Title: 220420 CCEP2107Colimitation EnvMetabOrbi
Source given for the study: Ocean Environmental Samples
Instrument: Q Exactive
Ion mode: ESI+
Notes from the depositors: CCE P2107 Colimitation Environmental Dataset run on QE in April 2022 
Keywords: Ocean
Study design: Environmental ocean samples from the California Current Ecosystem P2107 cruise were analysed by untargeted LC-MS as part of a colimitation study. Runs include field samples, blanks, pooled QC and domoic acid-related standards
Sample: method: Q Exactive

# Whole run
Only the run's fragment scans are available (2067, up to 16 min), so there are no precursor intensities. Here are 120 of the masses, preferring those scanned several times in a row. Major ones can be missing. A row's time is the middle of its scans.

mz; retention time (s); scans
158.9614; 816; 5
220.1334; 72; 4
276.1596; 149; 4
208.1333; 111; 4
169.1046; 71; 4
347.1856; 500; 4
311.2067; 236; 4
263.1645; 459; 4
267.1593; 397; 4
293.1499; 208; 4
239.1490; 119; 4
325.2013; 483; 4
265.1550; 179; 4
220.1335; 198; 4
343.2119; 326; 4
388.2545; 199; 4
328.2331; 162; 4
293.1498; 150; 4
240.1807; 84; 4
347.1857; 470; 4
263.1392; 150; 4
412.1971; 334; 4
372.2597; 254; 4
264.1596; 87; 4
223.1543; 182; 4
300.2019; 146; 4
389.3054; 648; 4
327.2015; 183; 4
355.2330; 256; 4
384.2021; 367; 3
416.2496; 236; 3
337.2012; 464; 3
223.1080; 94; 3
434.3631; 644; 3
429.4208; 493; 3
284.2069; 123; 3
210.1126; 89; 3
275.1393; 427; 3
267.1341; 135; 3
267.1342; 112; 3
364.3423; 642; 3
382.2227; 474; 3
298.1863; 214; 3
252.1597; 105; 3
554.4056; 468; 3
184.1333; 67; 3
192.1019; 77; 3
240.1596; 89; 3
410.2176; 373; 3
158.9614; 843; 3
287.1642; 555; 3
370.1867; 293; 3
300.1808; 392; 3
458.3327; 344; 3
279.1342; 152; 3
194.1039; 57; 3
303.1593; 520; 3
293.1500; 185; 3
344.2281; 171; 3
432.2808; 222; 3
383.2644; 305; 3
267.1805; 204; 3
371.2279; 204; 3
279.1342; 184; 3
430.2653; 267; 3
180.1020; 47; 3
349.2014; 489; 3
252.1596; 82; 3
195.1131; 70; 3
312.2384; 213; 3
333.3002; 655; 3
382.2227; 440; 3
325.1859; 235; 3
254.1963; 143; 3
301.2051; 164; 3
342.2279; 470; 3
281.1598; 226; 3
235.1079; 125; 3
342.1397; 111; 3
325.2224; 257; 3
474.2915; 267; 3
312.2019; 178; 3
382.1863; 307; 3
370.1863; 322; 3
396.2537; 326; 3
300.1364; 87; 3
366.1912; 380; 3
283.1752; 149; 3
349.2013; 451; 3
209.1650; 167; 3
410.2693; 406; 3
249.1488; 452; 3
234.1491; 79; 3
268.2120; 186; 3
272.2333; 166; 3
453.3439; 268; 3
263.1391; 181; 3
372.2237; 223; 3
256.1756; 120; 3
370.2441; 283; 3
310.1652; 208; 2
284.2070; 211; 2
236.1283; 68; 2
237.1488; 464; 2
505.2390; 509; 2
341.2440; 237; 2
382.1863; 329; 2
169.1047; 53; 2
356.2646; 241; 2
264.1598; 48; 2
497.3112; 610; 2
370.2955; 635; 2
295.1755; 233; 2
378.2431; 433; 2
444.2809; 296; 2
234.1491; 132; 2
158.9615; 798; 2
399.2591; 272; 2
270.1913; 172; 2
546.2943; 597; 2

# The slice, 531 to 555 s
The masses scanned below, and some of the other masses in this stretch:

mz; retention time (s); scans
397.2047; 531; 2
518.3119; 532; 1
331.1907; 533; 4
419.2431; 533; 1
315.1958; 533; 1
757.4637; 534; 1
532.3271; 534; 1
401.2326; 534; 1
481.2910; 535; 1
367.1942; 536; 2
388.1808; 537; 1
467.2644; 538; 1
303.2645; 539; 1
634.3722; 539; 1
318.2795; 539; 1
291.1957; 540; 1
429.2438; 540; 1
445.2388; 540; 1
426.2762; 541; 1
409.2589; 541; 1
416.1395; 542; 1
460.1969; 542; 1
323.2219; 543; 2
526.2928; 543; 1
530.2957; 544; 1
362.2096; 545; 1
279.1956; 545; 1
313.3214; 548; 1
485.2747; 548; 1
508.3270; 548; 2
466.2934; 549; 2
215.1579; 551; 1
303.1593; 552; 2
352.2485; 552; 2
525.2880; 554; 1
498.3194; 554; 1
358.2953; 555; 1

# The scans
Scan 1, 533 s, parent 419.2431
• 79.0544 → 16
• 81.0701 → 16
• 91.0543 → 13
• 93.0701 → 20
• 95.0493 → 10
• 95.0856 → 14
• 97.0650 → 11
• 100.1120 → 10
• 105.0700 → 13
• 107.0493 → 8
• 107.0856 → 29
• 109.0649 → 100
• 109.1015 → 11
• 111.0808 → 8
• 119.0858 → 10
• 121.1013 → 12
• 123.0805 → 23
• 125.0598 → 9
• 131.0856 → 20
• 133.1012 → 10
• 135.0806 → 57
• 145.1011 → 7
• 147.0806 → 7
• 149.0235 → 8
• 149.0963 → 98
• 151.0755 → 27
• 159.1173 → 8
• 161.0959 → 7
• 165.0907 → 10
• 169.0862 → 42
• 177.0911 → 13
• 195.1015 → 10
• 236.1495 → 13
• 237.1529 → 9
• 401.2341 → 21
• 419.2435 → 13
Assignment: Ion formula C24H35O6+; adduct and structure open. Confidence 1.00.
Peaks:
  419.2435 precursor
  401.2341 C24H33O5+ (H2O lost)
  195.1015 C11H15O3+
  177.0911 C11H13O2+
  169.0862 C9H13O3+
  165.0907 C10H13O2+
  161.0959 C11H13O+
  159.1173 C12H15+
  151.0755 C9H11O2+
  149.0963 C10H13O+
  149.0235 C8H5O3+
  147.0806 C10H11O+
  145.1011 C11H13+
  135.0806 C9H11O+
  133.1012 C10H13+
  131.0856 C10H11+
  125.0598 C7H9O2+
  123.0805 C8H11O+
  119.0858 C9H11+
  111.0808 C7H11O+
  109.1015 C8H13+
  109.0649 C7H9O+
  107.0856 C8H11+
  107.0493 C7H7O+
  105.0700 C8H9+
  97.0650 C6H9O+
  95.0856 C7H11+
  95.0493 C6H7O+
  93.0701 C7H9+
  91.0543 C7H7+
  81.0701 C6H9+
  79.0544 C6H7+

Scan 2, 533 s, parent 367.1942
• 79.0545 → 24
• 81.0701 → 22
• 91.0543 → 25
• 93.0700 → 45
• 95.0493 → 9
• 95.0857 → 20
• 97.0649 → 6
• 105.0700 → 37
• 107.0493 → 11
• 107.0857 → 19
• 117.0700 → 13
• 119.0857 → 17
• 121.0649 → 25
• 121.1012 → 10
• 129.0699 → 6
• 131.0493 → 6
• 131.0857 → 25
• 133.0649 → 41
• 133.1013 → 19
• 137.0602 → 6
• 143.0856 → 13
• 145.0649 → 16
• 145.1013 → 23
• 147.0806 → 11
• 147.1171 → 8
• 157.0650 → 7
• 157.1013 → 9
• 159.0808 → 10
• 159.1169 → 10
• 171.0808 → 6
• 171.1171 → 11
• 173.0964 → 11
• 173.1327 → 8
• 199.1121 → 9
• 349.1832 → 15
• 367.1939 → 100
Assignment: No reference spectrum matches. Ranked ion formulas (unconfirmed): C20H31O4S+ 0.89. If right, neutral C20H30O4S, [M+H]+. If C20H31O4S+: assigned product ions: 349.1832 C20H29O3S+, 199.1121 C14H15O+, 173.1327 C13H17+, 173.0964 C12H13O+, 171.1171 C13H15+, 171.0808 C12H11O+, 159.1169 C12H15+, 159.0808 C11H11O+, 157.1013 C12H13+, 157.0650 C11H9O+, 147.1171 C11H15+, 147.0806 C10H11O+, 145.1013 C11H13+, 145.0649 C10H9O+, 143.0856 C11H11+, 137.0602 C8H9O2+, 133.1013 C10H13+, 133.0649 C9H9O+, 131.0857 C10H11+, 131.0493 C9H7O+, 129.0699 C10H9+, 121.0649 C8H9O+, 119.0857 C9H11+, 117.0700 C9H9+, 107.0857 C8H11+, 107.0493 C7H7O+, 105.0700 C8H9+, 97.0649 C6H9O+, 95.0857 C7H11+, 95.0493 C6H7O+, 93.0700 C7H9+, 91.0543 C7H7+, 81.0701 C6H9+, 79.0545 C6H7+. Mass differences fit H2O to 349.1832.

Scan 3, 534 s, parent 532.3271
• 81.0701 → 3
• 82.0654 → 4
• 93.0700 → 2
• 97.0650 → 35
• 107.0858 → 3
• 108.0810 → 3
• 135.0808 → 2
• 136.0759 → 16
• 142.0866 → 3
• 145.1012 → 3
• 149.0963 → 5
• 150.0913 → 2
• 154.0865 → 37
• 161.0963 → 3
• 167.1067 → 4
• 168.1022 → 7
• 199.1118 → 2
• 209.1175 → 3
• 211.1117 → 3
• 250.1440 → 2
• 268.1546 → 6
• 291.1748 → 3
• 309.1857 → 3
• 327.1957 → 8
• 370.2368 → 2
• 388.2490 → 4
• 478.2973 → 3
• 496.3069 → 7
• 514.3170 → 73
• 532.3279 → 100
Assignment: Likely formula C30H45NO7 ([M+H]+, ion C30H46NO7+). Confidence 0.85.
Peaks:
  532.3279 precursor
  514.3170 C30H44NO6+ (H2O lost)
  496.3069 C30H42NO5+ (2 H2O lost)
  388.2490 C23H34NO4+
  327.1957 C21H27O3+
  309.1857 C21H25O2+
  268.1546 C14H22NO4+
  211.1117 C15H15O+
  168.1022 C9H14NO2+
  167.1067 C10H15O2+
  154.0865 C8H12NO2+
  149.0963 C10H13O+
  142.0866 C7H12NO2+
  136.0759 C8H10NO+
  108.0810 C7H10N+
  107.0858 C8H11+
  97.0650 C6H9O+
  82.0654 C5H8N+

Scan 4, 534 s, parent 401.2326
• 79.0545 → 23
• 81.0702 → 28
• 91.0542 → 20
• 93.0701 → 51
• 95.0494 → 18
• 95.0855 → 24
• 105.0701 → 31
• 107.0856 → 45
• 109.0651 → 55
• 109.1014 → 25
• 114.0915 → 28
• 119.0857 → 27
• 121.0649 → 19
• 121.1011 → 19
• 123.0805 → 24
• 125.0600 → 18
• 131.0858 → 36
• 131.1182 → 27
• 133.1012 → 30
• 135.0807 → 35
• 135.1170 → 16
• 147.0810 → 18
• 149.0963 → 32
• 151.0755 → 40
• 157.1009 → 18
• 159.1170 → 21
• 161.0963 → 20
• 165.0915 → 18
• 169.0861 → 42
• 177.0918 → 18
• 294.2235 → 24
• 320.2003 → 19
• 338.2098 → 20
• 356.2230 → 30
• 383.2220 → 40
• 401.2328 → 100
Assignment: Ion formula C24H33O5+; adduct and structure open. Confidence 1.00.
Peaks:
  401.2328 precursor
  383.2220 C24H31O4+ (H2O lost)
  338.2098 C19H30O5+•
  177.0918 C11H13O2+
  169.0861 C9H13O3+
  165.0915 C10H13O2+
  161.0963 C11H13O+
  159.1170 C12H15+
  157.1009 C12H13+
  151.0755 C9H11O2+
  149.0963 C10H13O+
  147.0810 C10H11O+
  135.1170 C10H15+
  135.0807 C9H11O+
  133.1012 C10H13+
  131.0858 C10H11+
  125.0600 C7H9O2+
  123.0805 C8H11O+
  121.0649 C8H9O+
  119.0857 C9H11+
  109.1014 C8H13+
  109.0651 C7H9O+
  107.0856 C8H11+
  105.0701 C8H9+
  95.0855 C7H11+
  95.0494 C6H7O+
  93.0701 C7H9+
  91.0542 C7H7+
  81.0702 C6H9+
  79.0545 C6H7+

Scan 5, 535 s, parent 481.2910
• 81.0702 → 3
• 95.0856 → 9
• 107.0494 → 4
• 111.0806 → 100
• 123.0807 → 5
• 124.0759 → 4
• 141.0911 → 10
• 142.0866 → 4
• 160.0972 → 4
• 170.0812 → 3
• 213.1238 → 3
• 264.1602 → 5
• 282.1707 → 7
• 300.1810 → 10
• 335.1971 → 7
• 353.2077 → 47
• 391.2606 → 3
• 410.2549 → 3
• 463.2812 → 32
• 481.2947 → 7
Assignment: Ion formula C25H41N2O7+; adduct and structure open. Confidence 0.97.
Peaks:
  481.2947 precursor
  463.2812 C25H39N2O6+ (H2O lost)
  353.2077 C18H29N2O5+
  335.1971 C18H27N2O4+
  300.1810 C15H26NO5+
  282.1707 C15H24NO4+
  264.1602 C15H22NO3+
  142.0866 C7H12NO2+
  141.0911 C8H13O2+
  123.0807 C8H11O+
  111.0806 C7H11O+
  95.0856 C7H11+

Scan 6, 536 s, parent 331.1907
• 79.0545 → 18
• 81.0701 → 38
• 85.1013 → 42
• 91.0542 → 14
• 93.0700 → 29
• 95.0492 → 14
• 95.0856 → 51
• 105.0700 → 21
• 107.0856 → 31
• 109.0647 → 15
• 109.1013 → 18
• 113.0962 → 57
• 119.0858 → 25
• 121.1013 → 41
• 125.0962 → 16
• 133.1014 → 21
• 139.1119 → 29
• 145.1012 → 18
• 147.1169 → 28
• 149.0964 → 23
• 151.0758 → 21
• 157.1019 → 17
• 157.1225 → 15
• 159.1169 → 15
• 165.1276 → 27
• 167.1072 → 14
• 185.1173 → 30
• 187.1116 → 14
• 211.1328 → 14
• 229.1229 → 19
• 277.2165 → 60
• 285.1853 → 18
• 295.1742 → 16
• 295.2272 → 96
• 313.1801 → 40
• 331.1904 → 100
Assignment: Ion formula C20H27O4+; adduct and structure open. Confidence 1.00.
Peaks:
  331.1904 precursor
  313.1801 C20H25O3+ (H2O lost)
  285.1853 C19H25O2+ (CH2O2 lost)
  229.1229 C15H17O2+
  211.1328 C12H19O3+
  187.1116 C13H15O+
  185.1173 C10H17O3+
  167.1072 C10H15O2+
  165.1276 C11H17O+
  159.1169 C12H15+
  157.1225 C9H17O2+
  157.1019 C12H13+
  151.0758 C9H11O2+
  149.0964 C10H13O+
  147.1169 C11H15+
  145.1012 C11H13+
  139.1119 C9H15O+
  133.1014 C10H13+
  125.0962 C8H13O+
  119.0858 C9H11+
  113.0962 C7H13O+
  109.1013 C8H13+
  109.0647 C7H9O+
  107.0856 C8H11+
  105.0700 C8H9+
  95.0856 C7H11+
  95.0492 C6H7O+
  93.0700 C7H9+
  91.0542 C7H7+
  85.1013 C6H13+
  81.0701 C6H9+
  79.0545 C6H7+

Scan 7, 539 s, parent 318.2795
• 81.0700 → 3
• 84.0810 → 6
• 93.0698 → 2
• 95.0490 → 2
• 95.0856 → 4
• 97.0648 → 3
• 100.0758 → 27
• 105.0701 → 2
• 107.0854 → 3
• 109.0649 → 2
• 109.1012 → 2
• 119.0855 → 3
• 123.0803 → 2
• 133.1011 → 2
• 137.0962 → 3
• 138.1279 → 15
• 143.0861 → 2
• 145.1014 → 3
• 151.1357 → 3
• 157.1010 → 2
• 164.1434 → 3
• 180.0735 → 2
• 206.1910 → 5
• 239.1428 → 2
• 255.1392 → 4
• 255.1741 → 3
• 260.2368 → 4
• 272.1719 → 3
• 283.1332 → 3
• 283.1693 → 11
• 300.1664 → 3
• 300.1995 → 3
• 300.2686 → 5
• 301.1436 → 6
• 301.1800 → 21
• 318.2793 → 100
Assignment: Ion formula C21H36NO+; adduct and structure open. Confidence 0.99.
Peaks:
  318.2793 precursor
  300.2686 C21H34N+ (H2O lost)
  260.2368 C18H30N+ (C3H6O lost)
  206.1910 C14H24N+
  164.1434 C11H18N+
  157.1010 C12H13+
  145.1014 C11H13+
  143.0861 C11H11+
  138.1279 C9H16N+
  137.0962 C9H13O+
  133.1011 C10H13+
  123.0803 C8H11O+
  119.0855 C9H11+
  109.1012 C8H13+
  109.0649 C7H9O+
  107.0854 C8H11+
  105.0701 C8H9+
  100.0758 C5H10NO+
  97.0648 C6H9O+
  95.0856 C7H11+
  95.0490 C6H7O+
  93.0698 C7H9+
  84.0810 C5H10N+
  81.0700 C6H9+

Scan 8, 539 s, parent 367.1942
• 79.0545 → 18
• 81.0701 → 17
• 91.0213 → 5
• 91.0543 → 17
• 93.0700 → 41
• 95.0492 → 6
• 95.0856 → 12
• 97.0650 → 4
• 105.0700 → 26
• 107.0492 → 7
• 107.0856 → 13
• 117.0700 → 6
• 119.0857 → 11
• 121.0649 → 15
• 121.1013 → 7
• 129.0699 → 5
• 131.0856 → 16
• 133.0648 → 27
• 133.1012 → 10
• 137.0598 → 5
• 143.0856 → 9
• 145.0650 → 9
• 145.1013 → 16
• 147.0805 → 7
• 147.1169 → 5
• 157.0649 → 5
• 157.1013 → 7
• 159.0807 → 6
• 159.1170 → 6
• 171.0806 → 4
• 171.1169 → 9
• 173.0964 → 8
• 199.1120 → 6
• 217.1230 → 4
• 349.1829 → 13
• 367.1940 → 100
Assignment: The ion is best explained as C20H31O4S+.
Peaks:
  367.1940 precursor
  349.1829 C20H29O3S+ (H2O lost)
  217.1230 C14H17O2+
  199.1120 C14H15O+
  173.0964 C12H13O+
  171.1169 C13H15+
  171.0806 C12H11O+
  159.1170 C12H15+
  159.0807 C11H11O+
  157.1013 C12H13+
  157.0649 C11H9O+
  147.1169 C11H15+
  147.0805 C10H11O+
  145.1013 C11H13+
  145.0650 C10H9O+
  143.0856 C11H11+
  137.0598 C8H9O2+
  133.1012 C10H13+
  133.0648 C9H9O+
  131.0856 C10H11+
  129.0699 C10H9+
  121.0649 C8H9O+
  119.0857 C9H11+
  117.0700 C9H9+
  107.0856 C8H11+
  107.0492 C7H7O+
  105.0700 C8H9+
  97.0650 C6H9O+
  95.0856 C7H11+
  95.0492 C6H7O+
  93.0700 C7H9+
  91.0543 C7H7+
  91.0213 C3H7OS+
  81.0701 C6H9+
  79.0545 C6H7+

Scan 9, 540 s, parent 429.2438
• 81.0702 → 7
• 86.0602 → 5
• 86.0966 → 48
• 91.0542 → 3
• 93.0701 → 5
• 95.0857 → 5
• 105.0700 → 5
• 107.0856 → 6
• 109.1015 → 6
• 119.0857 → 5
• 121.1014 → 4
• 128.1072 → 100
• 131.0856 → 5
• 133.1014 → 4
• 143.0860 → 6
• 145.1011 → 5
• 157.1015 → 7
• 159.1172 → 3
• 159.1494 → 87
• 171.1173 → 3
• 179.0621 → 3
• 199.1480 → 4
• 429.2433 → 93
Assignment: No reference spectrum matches. Ranked ion formulas (unconfirmed): C17H37N2O10+ 0.20. Fragments with one fitting formula: 159.1494 C8H19N2O+, 157.1015 C12H13+, 145.1011 C11H13+, 143.0860 C11H11+, 128.1072 C7H14NO+, 119.0857 C9H11+, 109.1015 C8H13+, 107.0856 C8H11+, 105.0700 C8H9+, 93.0701 C7H9+, 86.0966 C5H12N+, 86.0602 C4H8NO+, 81.0702 C6H9+. Often a marker: 86.0966 (leucine or isoleucine immonium); isomers are possible.

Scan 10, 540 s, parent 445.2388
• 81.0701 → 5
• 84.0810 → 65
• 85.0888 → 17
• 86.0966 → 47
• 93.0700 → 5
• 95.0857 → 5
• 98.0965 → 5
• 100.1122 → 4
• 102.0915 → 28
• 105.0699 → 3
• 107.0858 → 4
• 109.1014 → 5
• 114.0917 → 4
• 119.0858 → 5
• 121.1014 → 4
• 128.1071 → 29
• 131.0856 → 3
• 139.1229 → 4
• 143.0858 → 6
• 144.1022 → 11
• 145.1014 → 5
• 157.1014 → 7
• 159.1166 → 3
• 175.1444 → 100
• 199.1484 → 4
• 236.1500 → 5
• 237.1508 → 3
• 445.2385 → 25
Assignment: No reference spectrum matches. Formula: undetermined. Fragments with one fitting formula: 157.1014 C12H13+, 145.1014 C11H13+, 144.1022 C7H14NO2+, 143.0858 C11H11+, 128.1071 C7H14NO+, 119.0858 C9H11+, 109.1014 C8H13+, 102.0915 C5H12NO+, 98.0965 C6H12N+, 86.0966 C5H12N+, 84.0810 C5H10N+. Often a marker: 86.0966 (leucine or isoleucine immonium), 84.0810 (lysine or pipecolate immonium); isomers are possible.

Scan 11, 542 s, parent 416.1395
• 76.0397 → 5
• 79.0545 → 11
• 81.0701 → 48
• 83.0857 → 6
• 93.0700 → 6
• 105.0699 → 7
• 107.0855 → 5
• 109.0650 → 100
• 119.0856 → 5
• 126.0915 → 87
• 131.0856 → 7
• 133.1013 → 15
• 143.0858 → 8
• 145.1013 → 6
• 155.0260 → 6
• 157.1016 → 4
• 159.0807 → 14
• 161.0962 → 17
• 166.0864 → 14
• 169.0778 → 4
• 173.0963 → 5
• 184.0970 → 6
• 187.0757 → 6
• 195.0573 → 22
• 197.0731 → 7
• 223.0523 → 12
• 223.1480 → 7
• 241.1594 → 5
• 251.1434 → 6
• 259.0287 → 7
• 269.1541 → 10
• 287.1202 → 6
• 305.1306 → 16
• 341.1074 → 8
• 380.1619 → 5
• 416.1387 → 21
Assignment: Best ion formula, uncertain: C20H28Cl2NO4+. Confidence 0.62.
Peaks:
  416.1387 precursor
  380.1619 C20H27ClNO4+ (HCl lost)
  341.1074 C18H23Cl2O2+ (C2H5NO2 lost)
  305.1306 C18H22ClO2+
  287.1202 C18H20ClO+
  269.1541 C18H21O2+
  259.0287 C12H13Cl2O2+
  251.1434 C18H19O+
  241.1594 C17H21O+
  223.1480 C17H19+
  223.0523 C12H12ClO2+
  197.0731 C11H14ClO+
  195.0573 C11H12ClO+
  187.0757 C12H11O2+
  184.0970 C9H14NO3+
  173.0963 C12H13O+
  169.0778 C10H14Cl+
  166.0864 C9H12NO2+
  161.0962 C11H13O+
  159.0807 C11H11O+
  157.1016 C12H13+
  155.0260 C8H8ClO+
  145.1013 C11H13+
  143.0858 C11H11+
  133.1013 C10H13+
  131.0856 C10H11+
  126.0915 C7H12NO+
  119.0856 C9H11+
  109.0650 C7H9O+
  107.0855 C8H11+
  105.0699 C8H9+
  93.0700 C7H9+
  83.0857 C6H11+
  81.0701 C6H9+
  79.0545 C6H7+
  76.0397 C2H6NO2+

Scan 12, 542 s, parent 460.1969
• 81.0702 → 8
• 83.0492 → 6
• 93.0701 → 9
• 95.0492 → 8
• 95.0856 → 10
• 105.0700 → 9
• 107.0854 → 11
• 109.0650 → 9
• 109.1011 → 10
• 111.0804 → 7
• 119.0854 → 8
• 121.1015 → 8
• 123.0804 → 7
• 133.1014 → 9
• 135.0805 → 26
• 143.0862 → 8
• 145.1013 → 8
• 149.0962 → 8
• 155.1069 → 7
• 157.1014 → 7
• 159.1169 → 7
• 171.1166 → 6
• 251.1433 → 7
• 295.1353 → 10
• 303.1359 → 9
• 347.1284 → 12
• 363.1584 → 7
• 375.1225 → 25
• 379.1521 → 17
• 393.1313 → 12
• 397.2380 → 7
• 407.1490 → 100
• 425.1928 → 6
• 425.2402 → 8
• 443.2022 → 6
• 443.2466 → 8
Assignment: Likely formula C24H26O8 ([M+NH4]+, ion C24H30NO8+). Confidence 0.96.
Peaks:
  407.1490 C24H23O6+ (2 H2O + NH3 lost)
  375.1225 C23H19O5+
  363.1584 C23H23O4+
  347.1284 C22H19O4+
  295.1353 C22H17N+•
  251.1433 C18H19O+
  171.1166 C13H15+
  159.1169 C12H15+
  157.1014 C12H13+
  155.1069 C9H15O2+
  149.0962 C10H13O+
  145.1013 C11H13+
  143.0862 C11H11+
  135.0805 C9H11O+
  133.1014 C10H13+
  123.0804 C8H11O+
  119.0854 C9H11+
  111.0804 C7H11O+
  109.1011 C8H13+
  109.0650 C7H9O+
  107.0854 C8H11+
  105.0700 C8H9+
  95.0856 C7H11+
  95.0492 C6H7O+
  93.0701 C7H9+
  83.0492 C5H7O+
  81.0702 C6H9+

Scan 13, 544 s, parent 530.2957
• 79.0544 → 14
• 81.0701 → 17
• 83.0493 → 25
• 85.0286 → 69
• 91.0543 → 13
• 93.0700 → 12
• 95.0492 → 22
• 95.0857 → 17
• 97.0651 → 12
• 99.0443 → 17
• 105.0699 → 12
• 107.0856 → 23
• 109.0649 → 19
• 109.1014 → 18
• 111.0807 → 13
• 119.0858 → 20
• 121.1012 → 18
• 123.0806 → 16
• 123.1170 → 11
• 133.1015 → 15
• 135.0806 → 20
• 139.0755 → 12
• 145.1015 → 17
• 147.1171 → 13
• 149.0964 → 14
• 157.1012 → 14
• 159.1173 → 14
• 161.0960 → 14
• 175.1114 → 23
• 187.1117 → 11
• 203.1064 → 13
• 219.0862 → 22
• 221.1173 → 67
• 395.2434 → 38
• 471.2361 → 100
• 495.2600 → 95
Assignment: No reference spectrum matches. Formula: undetermined. Mass differences fit H2O + NH3 to 495.2600. Fragments with one fitting formula: 159.1173 C12H15+, 157.1012 C12H13+, 149.0964 C10H13O+, 147.1171 C11H15+, 145.1015 C11H13+, 135.0806 C9H11O+, 133.1015 C10H13+, 123.1170 C9H15+, 123.0806 C8H11O+, 119.0858 C9H11+, 111.0807 C7H11O+, 109.1014 C8H13+, 109.0649 C7H9O+, 107.0856 C8H11+, 105.0699 C8H9+, 99.0443 C5H7O2+, 97.0651 C6H9O+, 95.0857 C7H11+, 95.0492 C6H7O+, 93.0700 C7H9+, 91.0543 C7H7+, 85.0286 C4H5O2+, 83.0493 C5H7O+, 81.0701 C6H9+, 79.0544 C6H7+.

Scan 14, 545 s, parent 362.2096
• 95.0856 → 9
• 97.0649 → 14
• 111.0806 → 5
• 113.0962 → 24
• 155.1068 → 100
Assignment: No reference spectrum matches. Ranked ion formulas (unconfirmed): C17H33NO5P+ 0.60. If right, neutral C17H32NO5P, [M+H]+. If C17H33NO5P+: peaks explained: 155.1068 C9H15O2+, 113.0962 C7H13O+, 111.0806 C7H11O+, 97.0649 C6H9O+, 95.0856 C7H11+.

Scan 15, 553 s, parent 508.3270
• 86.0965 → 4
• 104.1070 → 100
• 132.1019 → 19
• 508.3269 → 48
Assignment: [M+H]+ of C28H45NO7; probably CCC=CCC=CCC=CCC=CCC=CCC(=O)OCC(O)COC(OCC[N+](C)(C)C)C(=O)[O-] or a near isomer. Confidence 0.71.
Peaks:
  508.3269 precursor
  132.1019 C6H14NO2+
  104.1070 C5H14NO+
  86.0965 C5H12N+

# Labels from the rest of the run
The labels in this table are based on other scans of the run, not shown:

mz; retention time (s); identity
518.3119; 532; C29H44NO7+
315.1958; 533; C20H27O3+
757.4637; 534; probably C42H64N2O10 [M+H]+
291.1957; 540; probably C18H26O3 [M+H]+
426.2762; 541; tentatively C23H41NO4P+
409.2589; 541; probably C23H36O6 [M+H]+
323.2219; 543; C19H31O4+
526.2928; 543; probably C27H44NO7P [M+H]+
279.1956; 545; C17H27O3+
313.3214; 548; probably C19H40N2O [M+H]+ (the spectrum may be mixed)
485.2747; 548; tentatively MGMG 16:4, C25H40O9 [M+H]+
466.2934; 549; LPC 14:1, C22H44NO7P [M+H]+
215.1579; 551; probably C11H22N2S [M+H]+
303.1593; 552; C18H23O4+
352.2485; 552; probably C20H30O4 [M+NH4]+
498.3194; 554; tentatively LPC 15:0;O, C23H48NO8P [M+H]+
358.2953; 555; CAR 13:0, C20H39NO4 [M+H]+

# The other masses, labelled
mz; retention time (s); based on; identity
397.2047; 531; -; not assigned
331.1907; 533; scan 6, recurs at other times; C20H27O4+ (perhaps background, or a peak's tail)
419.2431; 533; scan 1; C24H35O6+
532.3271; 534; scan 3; probably C30H45NO7 [M+H]+
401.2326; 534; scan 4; C24H33O5+
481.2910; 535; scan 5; C25H41N2O7+
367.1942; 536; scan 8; C20H31O4S+
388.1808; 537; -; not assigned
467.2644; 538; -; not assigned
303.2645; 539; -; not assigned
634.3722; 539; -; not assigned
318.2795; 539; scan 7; C21H36NO+
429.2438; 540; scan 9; not assigned
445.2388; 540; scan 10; not assigned
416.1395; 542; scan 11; tentatively C20H28Cl2NO4+
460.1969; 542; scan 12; probably C24H26O8 [M+NH4]+
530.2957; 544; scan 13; not assigned
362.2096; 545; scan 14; not assigned
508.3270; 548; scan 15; likely CCC=CCC=CCC=CCC=CCC=CCC(=O)OCC(O)COC(OCC[N+](C)(C)C)C(=O)[O-] or an isomer, C28H45NO7 [M+H]+
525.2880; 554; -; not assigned